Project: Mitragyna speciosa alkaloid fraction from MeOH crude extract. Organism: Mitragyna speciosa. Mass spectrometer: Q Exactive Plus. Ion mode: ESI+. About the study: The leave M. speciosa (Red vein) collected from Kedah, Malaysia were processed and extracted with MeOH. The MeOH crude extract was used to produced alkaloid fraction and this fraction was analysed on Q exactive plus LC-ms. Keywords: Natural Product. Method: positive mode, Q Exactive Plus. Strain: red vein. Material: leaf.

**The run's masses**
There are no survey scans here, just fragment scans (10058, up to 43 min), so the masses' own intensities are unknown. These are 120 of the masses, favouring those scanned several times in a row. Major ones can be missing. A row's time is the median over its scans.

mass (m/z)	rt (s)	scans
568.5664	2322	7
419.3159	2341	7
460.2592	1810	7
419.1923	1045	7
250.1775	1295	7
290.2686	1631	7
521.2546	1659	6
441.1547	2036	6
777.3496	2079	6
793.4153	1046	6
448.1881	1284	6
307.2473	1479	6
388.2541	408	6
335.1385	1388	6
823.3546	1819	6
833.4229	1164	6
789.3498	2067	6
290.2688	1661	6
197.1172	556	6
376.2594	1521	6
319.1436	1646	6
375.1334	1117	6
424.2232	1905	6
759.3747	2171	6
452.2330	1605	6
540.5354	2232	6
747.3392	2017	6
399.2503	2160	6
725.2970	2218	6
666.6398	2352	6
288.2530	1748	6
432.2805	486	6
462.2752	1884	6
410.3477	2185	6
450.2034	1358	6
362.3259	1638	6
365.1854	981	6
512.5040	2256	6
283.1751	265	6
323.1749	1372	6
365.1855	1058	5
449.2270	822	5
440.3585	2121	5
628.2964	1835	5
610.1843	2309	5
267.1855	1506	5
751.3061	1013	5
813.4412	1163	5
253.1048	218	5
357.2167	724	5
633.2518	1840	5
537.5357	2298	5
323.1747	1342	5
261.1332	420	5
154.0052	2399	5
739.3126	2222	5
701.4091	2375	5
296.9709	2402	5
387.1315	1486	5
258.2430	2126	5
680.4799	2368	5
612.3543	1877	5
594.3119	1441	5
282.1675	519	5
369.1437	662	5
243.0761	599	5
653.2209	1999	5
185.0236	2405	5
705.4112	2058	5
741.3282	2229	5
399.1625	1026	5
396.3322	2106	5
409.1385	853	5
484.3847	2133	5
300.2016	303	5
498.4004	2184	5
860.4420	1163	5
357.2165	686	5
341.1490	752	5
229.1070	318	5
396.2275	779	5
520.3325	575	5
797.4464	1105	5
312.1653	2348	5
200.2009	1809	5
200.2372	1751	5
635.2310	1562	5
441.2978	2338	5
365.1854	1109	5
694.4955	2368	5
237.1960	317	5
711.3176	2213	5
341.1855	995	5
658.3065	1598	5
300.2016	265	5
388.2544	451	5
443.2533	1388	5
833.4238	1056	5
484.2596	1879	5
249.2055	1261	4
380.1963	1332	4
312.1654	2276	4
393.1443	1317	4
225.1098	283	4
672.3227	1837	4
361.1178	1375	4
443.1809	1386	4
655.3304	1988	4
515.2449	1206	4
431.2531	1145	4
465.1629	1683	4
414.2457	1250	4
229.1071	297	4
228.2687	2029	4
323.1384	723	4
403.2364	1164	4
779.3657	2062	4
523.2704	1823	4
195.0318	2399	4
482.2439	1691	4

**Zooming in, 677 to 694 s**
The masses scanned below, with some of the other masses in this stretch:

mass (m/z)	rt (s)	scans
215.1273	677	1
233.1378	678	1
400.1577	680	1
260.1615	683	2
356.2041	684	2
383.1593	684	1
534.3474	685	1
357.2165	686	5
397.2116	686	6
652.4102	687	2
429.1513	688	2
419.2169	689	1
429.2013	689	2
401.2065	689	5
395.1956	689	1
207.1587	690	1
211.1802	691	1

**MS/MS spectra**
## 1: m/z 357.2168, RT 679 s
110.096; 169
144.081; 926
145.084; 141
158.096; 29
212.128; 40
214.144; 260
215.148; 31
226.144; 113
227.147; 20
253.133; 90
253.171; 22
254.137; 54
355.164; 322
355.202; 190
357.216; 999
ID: Likely formula C21H28N2O3 ([M+H]+, ion C21H29N2O3+).
Annotated peaks: 357.216: C21H29N2O3+ precursor; 253.133: C16H17N2O+; 226.144: C12H20NO3+; 214.144: C11H20NO3+; 212.128: C11H18NO3+; 144.081: C10H10N+; 110.096: C7H12N+
Candidates for C21H28N2O3 [M+H]+, with the chance of each: CCC1CN2CCc3c([nH]c4ccccc34)C2CC1C(CO)C(=O)OC (0.50); none of these (0.50)

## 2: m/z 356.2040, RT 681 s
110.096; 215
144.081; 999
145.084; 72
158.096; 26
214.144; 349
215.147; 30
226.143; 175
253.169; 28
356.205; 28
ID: Ion formula probably C21H27N2O3+. What was isolated is the M+1 isotope of that ion.

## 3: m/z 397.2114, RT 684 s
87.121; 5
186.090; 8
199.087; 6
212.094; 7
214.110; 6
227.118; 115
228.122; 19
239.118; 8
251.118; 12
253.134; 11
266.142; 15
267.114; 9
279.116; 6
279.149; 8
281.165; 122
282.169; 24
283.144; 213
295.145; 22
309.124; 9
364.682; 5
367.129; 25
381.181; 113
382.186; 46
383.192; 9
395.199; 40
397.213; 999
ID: Likely formula C23H28N2O4 ([M+H]+, ion C23H29N2O4+).
Annotated peaks: 397.213: C23H29N2O4+ precursor; 381.181: C22H25N2O4+ loss of CH4; 309.124: C18H17N2O3+ loss of C5H12O; 295.145: C18H19N2O2+; 283.144: C17H19N2O2+; 281.165: C18H21N2O+; 267.114: C16H15N2O2+; 253.134: C16H17N2O+; 251.118: C16H15N2O+; 227.118: C14H15N2O+
Candidates for C23H28N2O4 [M+H]+, with the chance of each: CCC1CN2CCc3c([nH]c4cccc(OC)c34)C2=CC1C(=COC)C(=O)OC (0.52); none of these (0.48)

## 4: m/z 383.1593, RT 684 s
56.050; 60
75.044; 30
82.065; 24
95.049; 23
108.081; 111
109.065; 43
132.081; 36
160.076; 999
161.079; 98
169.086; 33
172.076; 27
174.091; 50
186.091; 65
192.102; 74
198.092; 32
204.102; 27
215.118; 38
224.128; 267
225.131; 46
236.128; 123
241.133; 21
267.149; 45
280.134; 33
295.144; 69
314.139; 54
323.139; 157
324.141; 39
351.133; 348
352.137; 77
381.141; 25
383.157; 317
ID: Likely formula C21H22N2O5 ([M+H]+, ion C21H23N2O5+).
Annotated peaks: 383.157: C21H23N2O5+ precursor; 351.133: C20H19N2O4+ loss of CH4O; 323.139: C19H19N2O3+ loss of C2H4O2; 314.139: C18H20NO4+ loss of C3H3NO; 295.144: C18H19N2O2+ loss of C3H4O3; 267.149: C17H19N2O+; 236.128: C13H18NO3+; 224.128: C12H18NO3+; 192.102: C11H14NO2+; 186.091: C12H12NO+; 174.091: C11H12NO+; 160.076: C10H10NO+; 109.065: C7H9O+; 108.081: C7H10N+; 56.050: C3H6N+
Candidates for C21H22N2O5 [M+H]+, with the chance of each: COC(=O)C1=COC(C)C2C(=O)N3CCC4(C(=O)Nc5ccccc54)C3CC12 (0.14); none of these (0.86)

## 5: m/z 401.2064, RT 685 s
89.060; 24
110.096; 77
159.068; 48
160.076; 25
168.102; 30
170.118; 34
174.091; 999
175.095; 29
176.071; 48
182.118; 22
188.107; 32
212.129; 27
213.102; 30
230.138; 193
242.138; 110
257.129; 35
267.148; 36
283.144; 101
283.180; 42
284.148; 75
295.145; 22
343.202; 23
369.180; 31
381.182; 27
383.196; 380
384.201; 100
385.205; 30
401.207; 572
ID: Likely formula C22H28N2O5 ([M+H]+, ion C22H29N2O5+).
Annotated peaks: 401.207: C22H29N2O5+ precursor; 383.196: C22H27N2O4+ loss of H2O; 284.148: C14H22NO5+; 283.180: C18H23N2O+; 283.144: C17H19N2O2+; 242.138: C12H20NO4+; 230.138: C11H20NO4+; 176.071: C10H10NO2+; 174.091: C11H12NO+; 110.096: C7H12N+

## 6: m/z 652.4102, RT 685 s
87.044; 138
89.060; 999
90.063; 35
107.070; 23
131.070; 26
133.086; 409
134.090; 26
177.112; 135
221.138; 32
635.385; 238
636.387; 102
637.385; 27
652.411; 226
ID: Formula C28H58O15, ion [M+NH4]+. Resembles HO-PEG14-OH (OCCOCCOCCOCCOCCOCCOCCOCCOCCOCCOCCOCCOCCOCCO) but not peak for peak; possibly an isomer.
Annotated peaks: 652.411: C28H62NO15+ precursor; 221.138: C10H21O5+; 177.112: C8H17O4+; 133.086: C6H13O3+; 131.070: C6H11O3+; 89.060: C4H9O2+; 87.044: C4H7O2+

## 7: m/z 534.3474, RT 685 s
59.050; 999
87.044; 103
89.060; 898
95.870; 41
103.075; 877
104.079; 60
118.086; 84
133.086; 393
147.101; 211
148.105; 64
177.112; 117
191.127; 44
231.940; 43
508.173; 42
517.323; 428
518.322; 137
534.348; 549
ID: Likely COCCOCCOCCOCCOCCOCCOCCOCCOCCOCCOCCO (C23H48O12, [M+NH4]+).
Annotated peaks: 534.348: C23H52NO12+ precursor; 517.323: C23H49O12+ loss of NH3; 191.127: C9H19O4+ (*CCOCCOCCOCCOC); 177.112: C8H17O4+; 147.101: C7H15O3+ (*CCOCCOCCOC); 133.086: C6H13O3+; 103.075: C5H11O2+ (*CCOCCOC); 89.060: C4H9O2+; 87.044: C4H7O2+; 59.050: C3H7O+
Candidates for C23H48O12 [M+NH4]+, with the chance of each: COCCOCCOCCOCCOCCOCCOCCOCCOCCOCCOCCO (0.71); none of these (0.29)

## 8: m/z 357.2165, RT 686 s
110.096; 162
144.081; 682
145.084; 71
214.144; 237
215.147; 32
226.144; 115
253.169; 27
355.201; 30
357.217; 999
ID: [M+H]+ of C21H28N2O3; best candidate, uncertain: CCC1CN2CCc3c([nH]c4ccccc34)C2CC1C(CO)C(=O)OC.
Annotated peaks: 357.217: C21H29N2O3+ precursor; 226.144: C12H20NO3+; 214.144: C11H20NO3+; 144.081: C10H10N+; 110.096: C7H12N+
Candidates for C21H28N2O3 [M+H]+, with the chance of each: CCC1CN2CCc3c([nH]c4ccccc34)C2CC1C(CO)C(=O)OC (0.50); none of these (0.50)

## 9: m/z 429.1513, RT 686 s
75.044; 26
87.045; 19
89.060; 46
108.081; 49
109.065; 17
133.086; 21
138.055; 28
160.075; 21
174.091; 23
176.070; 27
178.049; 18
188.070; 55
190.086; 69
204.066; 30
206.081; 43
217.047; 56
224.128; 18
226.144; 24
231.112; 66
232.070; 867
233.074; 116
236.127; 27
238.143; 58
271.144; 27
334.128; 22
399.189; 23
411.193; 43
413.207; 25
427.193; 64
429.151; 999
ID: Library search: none. No formula scored well. By mass alone: 108.081 C7H10N+, 89.060 C4H9O2+.

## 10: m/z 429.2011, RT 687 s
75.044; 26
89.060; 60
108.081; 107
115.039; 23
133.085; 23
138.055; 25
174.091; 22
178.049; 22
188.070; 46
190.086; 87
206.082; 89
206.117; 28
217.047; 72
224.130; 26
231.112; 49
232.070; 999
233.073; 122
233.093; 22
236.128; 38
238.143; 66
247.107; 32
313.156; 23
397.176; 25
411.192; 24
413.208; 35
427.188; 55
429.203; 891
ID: Likely formula C23H28N2O6 ([M+H]+, ion C23H29N2O6+).
Annotated peaks: 429.203: C23H29N2O6+ precursor; 238.143: C13H20NO3+; 232.070: C8H12N2O6+•; 231.112: C13H15N2O2+; 217.047: C7H9N2O6+; 206.082: C11H12NO3+; 190.086: C11H12NO2+; 188.070: C11H10NO2+; 108.081: C7H10N+

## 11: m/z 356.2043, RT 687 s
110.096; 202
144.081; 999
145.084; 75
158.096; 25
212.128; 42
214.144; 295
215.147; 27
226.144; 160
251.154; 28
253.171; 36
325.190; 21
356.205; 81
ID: The ion is C21H27N2O3+. What was isolated is the M+1 isotope of that ion.

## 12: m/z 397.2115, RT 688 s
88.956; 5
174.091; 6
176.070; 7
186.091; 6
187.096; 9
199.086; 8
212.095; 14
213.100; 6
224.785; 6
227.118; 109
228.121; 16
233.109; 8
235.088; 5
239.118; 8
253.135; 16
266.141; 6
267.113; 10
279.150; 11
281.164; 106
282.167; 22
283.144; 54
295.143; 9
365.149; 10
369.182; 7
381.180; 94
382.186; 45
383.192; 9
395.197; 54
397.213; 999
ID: Likely formula C23H28N2O4 ([M+H]+, ion C23H29N2O4+).
Annotated peaks: 397.213: C23H29N2O4+ precursor; 381.180: C22H25N2O4+ loss of CH4; 369.182: C21H25N2O4+ loss of C2H4; 295.143: C18H19N2O2+; 283.144: C17H19N2O2+; 281.164: C18H21N2O+; 279.150: C18H19N2O+; 267.113: C16H15N2O2+; 253.135: C16H17N2O+; 239.118: C15H15N2O+; 235.088: C15H11N2O+; 233.109: C16H13N2+; 227.118: C14H15N2O+; 212.095: C13H12N2O+•; 199.086: C12H11N2O+; 187.096: C9H15O4+; 186.091: C12H12NO+; 176.070: C10H10NO2+; 174.091: C11H12NO+
Candidates for C23H28N2O4 [M+H]+, with the chance of each: CCC1CN2CCc3c([nH]c4cccc(OC)c34)C2=CC1C(=COC)C(=O)OC (0.52); none of these (0.48)

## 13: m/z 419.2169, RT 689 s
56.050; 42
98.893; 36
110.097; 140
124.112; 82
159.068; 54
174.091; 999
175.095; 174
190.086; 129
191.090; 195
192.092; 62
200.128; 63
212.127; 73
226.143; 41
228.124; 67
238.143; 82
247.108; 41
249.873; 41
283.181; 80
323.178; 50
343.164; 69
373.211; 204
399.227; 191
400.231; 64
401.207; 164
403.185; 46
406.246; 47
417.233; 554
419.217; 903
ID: Ion formula probably C22H31N2O6+.
Annotated peaks: 419.217: C22H31N2O6+ precursor; 403.185: C21H27N2O6+ loss of CH4; 401.207: C22H29N2O5+ loss of H2O; 373.211: C21H29N2O4+ loss of CH2O2; 343.164: C19H23N2O4+ loss of C3H8O2; 283.181: C18H23N2O+; 247.108: C13H15N2O3+; 238.143: C13H20NO3+; 228.124: C11H18NO4+; 226.143: C12H20NO3+; 212.127: C11H18NO3+; 200.128: C10H18NO3+; 190.086: C11H12NO2+; 174.091: C11H12NO+; 124.112: C8H14N+; 110.097: C7H12N+; 56.050: C3H6N+

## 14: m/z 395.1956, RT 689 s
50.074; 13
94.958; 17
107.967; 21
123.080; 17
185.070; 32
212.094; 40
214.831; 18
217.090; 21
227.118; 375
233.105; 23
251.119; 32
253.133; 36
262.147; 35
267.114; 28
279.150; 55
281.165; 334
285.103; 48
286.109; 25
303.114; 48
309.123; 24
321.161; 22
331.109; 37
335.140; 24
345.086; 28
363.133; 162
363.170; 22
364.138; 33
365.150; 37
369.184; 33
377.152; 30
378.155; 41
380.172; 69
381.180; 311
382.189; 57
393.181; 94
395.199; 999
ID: Ion formula probably C23H27N2O4+.
Annotated peaks: 395.199: C23H27N2O4+ precursor; 382.189: C22H26N2O4+•; 381.180: C22H25N2O4+ loss of CH2; 380.172: C22H24N2O4+•; 365.150: C21H21N2O4+ loss of C2H6; 363.170: C22H23N2O3+ loss of CH4O; 335.140: C20H19N2O3+ loss of C3H8O; 321.161: C20H21N2O2+ loss of C3H6O2; 309.123: C18H17N2O3+ loss of C5H10O; 281.165: C18H21N2O+; 279.150: C18H19N2O+; 267.114: C16H15N2O2+; 253.133: C16H17N2O+; 251.119: C16H15N2O+; 227.118: C14H15N2O+; 212.094: C13H12N2O+•; 185.070: C11H9N2O+; 123.080: C8H11O+

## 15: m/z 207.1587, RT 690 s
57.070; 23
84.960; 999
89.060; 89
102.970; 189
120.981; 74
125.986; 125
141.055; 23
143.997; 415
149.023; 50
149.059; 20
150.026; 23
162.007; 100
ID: Ion formula probably C10H23O4+. This spectrum alone may not be enough to confirm it. Some main peaks are unassigned, so the spectrum may be mixed.

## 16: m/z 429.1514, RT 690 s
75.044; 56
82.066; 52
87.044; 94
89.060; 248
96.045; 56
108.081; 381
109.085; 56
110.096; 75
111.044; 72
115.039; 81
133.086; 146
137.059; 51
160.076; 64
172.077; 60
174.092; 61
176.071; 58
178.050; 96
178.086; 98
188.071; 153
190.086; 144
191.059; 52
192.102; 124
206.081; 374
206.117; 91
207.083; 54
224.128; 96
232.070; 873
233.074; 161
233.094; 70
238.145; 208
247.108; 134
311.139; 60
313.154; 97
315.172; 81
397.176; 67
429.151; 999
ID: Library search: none. No formula scored well. By mass alone: 115.039 C5H7O3+, 110.096 C7H12N+, 108.081 C7H10N+, 96.045 C5H6NO+, 89.060 C4H9O2+, 87.044 C4H7O2+, 82.066 C5H8N+, 75.044 C3H7O2+. Possible markers: 89.060 (polyethylene glycol unit).

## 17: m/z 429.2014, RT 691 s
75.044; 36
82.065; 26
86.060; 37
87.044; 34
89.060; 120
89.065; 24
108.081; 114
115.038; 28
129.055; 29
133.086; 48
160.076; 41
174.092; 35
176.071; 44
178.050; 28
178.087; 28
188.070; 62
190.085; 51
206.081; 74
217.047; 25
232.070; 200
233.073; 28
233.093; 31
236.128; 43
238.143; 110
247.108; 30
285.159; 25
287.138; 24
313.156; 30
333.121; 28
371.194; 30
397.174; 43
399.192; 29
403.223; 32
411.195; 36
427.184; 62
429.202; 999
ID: Likely formula C23H28N2O6 ([M+H]+, ion C23H29N2O6+).
Annotated peaks: 429.202: C23H29N2O6+ precursor; 399.192: C22H27N2O5+ loss of CH2O; 397.174: C22H25N2O5+ loss of CH4O; 333.121: C17H19NO6+•; 313.156: C18H21N2O3+; 287.138: C16H19N2O3+; 285.159: C17H21N2O2+; 247.108: C13H15N2O3+; 238.143: C13H20NO3+; 236.128: C13H18NO3+; 233.093: C12H13N2O3+; 232.070: C8H12N2O6+•; 217.047: C7H9N2O6+; 206.081: C11H12NO3+; 190.085: C11H12NO2+; 188.070: C11H10NO2+; 178.087: C10H12NO2+; 178.050: C9H8NO3+; 176.071: C10H10NO2+; 174.092: C11H12NO+; 160.076: C10H10NO+; 129.055: C6H9O3+; 115.038: C5H7O3+; 108.081: C7H10N+; 87.044: C4H7O2+; 86.060: C4H8NO+; 82.065: C5H8N+; 75.044: C3H7O2+

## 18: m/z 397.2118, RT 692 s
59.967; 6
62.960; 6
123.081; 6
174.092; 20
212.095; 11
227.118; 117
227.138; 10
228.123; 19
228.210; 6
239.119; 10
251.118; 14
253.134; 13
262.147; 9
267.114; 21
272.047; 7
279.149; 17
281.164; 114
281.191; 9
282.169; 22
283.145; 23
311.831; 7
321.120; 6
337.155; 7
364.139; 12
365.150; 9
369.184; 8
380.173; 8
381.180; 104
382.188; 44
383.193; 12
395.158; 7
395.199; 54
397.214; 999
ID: Likely formula C23H28N2O4 ([M+H]+, ion C23H29N2O4+).
Annotated peaks: 397.214: C23H29N2O4+ precursor; 382.188: C22H26N2O4+•; 381.180: C22H25N2O4+ loss of CH4; 337.155: C20H21N2O3+ loss of C3H8O; 283.145: C17H19N2O2+; 281.191: C20H25O+; 281.164: C18H21N2O+; 279.149: C18H19N2O+; 267.114: C16H15N2O2+; 253.134: C16H17N2O+; 251.118: C16H15N2O+; 239.119: C15H15N2O+; 227.138: C11H19N2O3+; 227.118: C14H15N2O+; 174.092: C11H12NO+; 123.081: C8H11O+
Candidates for C23H28N2O4 [M+H]+, with the chance of each: CCC1CN2CCc3c([nH]c4cccc(OC)c34)C2=CC1C(=COC)C(=O)OC (0.51); none of these (0.49)

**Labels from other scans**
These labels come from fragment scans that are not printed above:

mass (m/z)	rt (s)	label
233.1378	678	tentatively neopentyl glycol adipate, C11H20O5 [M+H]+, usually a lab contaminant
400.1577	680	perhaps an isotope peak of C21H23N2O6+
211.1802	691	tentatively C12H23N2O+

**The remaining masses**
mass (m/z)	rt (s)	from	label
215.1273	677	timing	probably [M+H-H2O]+ of the molecule that gives 233.1378 (tentatively neopentyl glycol adipate), usually a lab contaminant
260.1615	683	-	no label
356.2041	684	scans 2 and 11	perhaps an isotope peak of C21H27N2O3+
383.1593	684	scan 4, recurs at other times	probably C21H22N2O5 [M+H]+ (perhaps background, or a peak's tail)
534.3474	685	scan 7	likely COCCOCCOCCOCCOCCOCCOCCOCCOCCOCCOCCO, C23H48O12 [M+NH4]+, usually a lab contaminant
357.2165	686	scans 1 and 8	tentatively CCC1CN2CCc3c([nH]c4ccccc34)C2CC1C(CO)C(=O)OC, C21H28N2O3 [M+H]+
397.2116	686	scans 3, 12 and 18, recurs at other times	probably C23H28N2O4 [M+H]+ (perhaps background, or a peak's tail)
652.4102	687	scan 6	tentatively HO-PEG14-OH or an isomer, C28H58O15 [M+NH4]+, usually a lab contaminant
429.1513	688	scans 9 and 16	no label
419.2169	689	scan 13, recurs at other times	tentatively C22H31N2O6+ (perhaps background, or a peak's tail)
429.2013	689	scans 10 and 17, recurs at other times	probably C23H28N2O6 [M+H]+ (perhaps background, or a peak's tail)
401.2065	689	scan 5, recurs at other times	probably C22H28N2O5 [M+H]+ (perhaps background, or a peak's tail)
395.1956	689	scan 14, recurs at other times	tentatively C23H27N2O4+ (perhaps background, or a peak's tail)
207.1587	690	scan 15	tentatively C10H23O4+ (the spectrum may be mixed)

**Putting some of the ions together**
- At 678 s, 2 masses probably come from one molecule, tentatively neopentyl glycol adipate (C11H20O5), usually a lab contaminant: 233.1378 [M+H]+ and 215.1273 [M+H-H2O]+.